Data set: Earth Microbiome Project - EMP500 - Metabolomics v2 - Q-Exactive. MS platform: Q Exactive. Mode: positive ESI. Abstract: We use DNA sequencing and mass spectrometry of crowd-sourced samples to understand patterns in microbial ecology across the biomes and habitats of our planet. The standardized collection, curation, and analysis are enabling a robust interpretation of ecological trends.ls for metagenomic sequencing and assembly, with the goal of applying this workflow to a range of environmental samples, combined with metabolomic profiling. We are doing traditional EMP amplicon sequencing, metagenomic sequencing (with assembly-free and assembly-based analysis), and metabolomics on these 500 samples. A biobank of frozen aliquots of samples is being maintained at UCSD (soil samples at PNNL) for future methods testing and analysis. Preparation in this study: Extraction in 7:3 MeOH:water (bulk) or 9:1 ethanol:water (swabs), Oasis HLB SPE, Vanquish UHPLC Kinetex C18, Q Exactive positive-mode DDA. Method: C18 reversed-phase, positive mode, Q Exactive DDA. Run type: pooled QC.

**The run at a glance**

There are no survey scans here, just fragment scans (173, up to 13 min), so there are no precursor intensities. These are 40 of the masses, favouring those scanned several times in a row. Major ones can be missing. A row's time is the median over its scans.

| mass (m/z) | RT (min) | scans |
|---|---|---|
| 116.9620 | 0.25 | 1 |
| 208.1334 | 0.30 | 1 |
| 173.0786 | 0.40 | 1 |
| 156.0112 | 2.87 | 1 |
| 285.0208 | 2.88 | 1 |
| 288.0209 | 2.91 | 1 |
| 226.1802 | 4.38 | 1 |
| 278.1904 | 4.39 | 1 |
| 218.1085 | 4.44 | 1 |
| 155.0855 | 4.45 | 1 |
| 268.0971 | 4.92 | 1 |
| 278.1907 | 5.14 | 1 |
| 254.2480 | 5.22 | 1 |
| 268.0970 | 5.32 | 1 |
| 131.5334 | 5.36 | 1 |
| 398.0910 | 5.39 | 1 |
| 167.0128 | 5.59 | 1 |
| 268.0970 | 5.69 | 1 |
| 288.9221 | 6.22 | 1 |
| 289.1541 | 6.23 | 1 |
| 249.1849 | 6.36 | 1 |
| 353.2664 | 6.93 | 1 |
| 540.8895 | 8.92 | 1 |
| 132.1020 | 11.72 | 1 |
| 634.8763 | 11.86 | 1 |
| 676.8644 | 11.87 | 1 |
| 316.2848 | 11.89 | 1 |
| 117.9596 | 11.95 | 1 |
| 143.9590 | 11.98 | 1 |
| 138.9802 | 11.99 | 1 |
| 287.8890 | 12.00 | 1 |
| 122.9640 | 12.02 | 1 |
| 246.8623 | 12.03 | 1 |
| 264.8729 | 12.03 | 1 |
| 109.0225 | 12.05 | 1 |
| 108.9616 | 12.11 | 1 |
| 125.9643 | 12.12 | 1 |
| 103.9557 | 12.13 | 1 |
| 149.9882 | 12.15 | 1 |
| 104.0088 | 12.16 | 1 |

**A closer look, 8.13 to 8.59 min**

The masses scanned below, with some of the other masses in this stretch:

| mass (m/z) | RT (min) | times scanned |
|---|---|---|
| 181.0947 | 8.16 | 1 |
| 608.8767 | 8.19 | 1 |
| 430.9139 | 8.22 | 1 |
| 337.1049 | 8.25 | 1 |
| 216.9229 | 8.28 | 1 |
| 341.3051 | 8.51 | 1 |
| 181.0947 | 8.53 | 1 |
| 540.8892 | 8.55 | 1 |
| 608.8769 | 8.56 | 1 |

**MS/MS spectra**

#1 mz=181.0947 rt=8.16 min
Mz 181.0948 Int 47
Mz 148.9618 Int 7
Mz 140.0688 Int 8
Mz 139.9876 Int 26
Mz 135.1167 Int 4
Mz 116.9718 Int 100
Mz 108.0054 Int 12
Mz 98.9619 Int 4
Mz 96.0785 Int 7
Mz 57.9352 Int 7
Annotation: Tentative composition C7H14N2NaO2+. Much of the strong signal is not assigned to this ion.

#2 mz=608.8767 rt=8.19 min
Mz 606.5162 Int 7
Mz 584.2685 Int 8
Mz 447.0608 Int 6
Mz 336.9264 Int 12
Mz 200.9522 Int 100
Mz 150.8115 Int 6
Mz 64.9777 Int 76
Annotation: Reads as inorganic or metal-containing ion.

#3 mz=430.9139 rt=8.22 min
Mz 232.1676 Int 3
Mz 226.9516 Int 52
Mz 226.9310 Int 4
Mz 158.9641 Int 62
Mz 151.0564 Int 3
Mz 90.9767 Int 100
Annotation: Reads as salt cluster ion.

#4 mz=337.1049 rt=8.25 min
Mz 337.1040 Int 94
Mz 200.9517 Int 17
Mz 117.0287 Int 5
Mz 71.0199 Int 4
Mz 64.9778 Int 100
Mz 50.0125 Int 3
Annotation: Tentative composition C18H18NaO5+. This scan alone may not settle the call. Much of the strong signal is not assigned to this ion.

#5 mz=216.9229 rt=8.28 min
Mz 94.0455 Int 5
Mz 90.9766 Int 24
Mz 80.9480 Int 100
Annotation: Likely salt cluster ion: C2O2ClF3Na3+. This scan alone may not settle the call.

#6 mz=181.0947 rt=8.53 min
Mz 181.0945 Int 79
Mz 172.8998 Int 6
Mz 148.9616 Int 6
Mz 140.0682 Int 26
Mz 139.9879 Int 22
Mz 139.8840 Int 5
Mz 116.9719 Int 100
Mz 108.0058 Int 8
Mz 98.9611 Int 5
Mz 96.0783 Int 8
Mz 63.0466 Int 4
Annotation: Tentative composition C7H14N2NaO2+. Much of the strong signal is not assigned to this ion.

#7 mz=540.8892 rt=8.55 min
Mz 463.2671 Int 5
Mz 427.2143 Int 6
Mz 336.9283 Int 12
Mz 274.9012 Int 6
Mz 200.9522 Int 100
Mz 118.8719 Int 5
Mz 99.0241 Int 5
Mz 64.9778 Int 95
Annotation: Reads as inorganic or metal-containing ion.

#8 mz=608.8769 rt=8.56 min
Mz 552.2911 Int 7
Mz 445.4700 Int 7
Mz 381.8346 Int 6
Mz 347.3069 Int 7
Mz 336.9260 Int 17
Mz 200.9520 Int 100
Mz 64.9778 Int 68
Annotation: Reads as inorganic or metal-containing ion.

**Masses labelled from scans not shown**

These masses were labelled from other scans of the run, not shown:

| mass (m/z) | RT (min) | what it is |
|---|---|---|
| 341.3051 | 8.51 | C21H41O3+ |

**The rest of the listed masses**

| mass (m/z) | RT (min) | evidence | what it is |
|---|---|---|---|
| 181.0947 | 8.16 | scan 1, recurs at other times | tentatively C7H14N2NaO2+ (the spectrum may be mixed) (perhaps background, or a peak's tail) |
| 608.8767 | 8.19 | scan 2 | probably an inorganic or metal-containing ion |
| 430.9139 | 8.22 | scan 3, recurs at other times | probably a salt cluster ion (perhaps background, or a peak's tail) |
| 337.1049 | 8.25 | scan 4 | tentatively C18H18NaO5+ (the spectrum may be mixed) |
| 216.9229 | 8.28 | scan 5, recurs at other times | probably a salt cluster ion (perhaps background, or a peak's tail) |
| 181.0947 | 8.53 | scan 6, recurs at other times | tentatively C7H14N2NaO2+ (the spectrum may be mixed) (perhaps background, or a peak's tail) |
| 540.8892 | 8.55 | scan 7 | probably an inorganic or metal-containing ion |
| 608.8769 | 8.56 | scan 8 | probably an inorganic or metal-containing ion |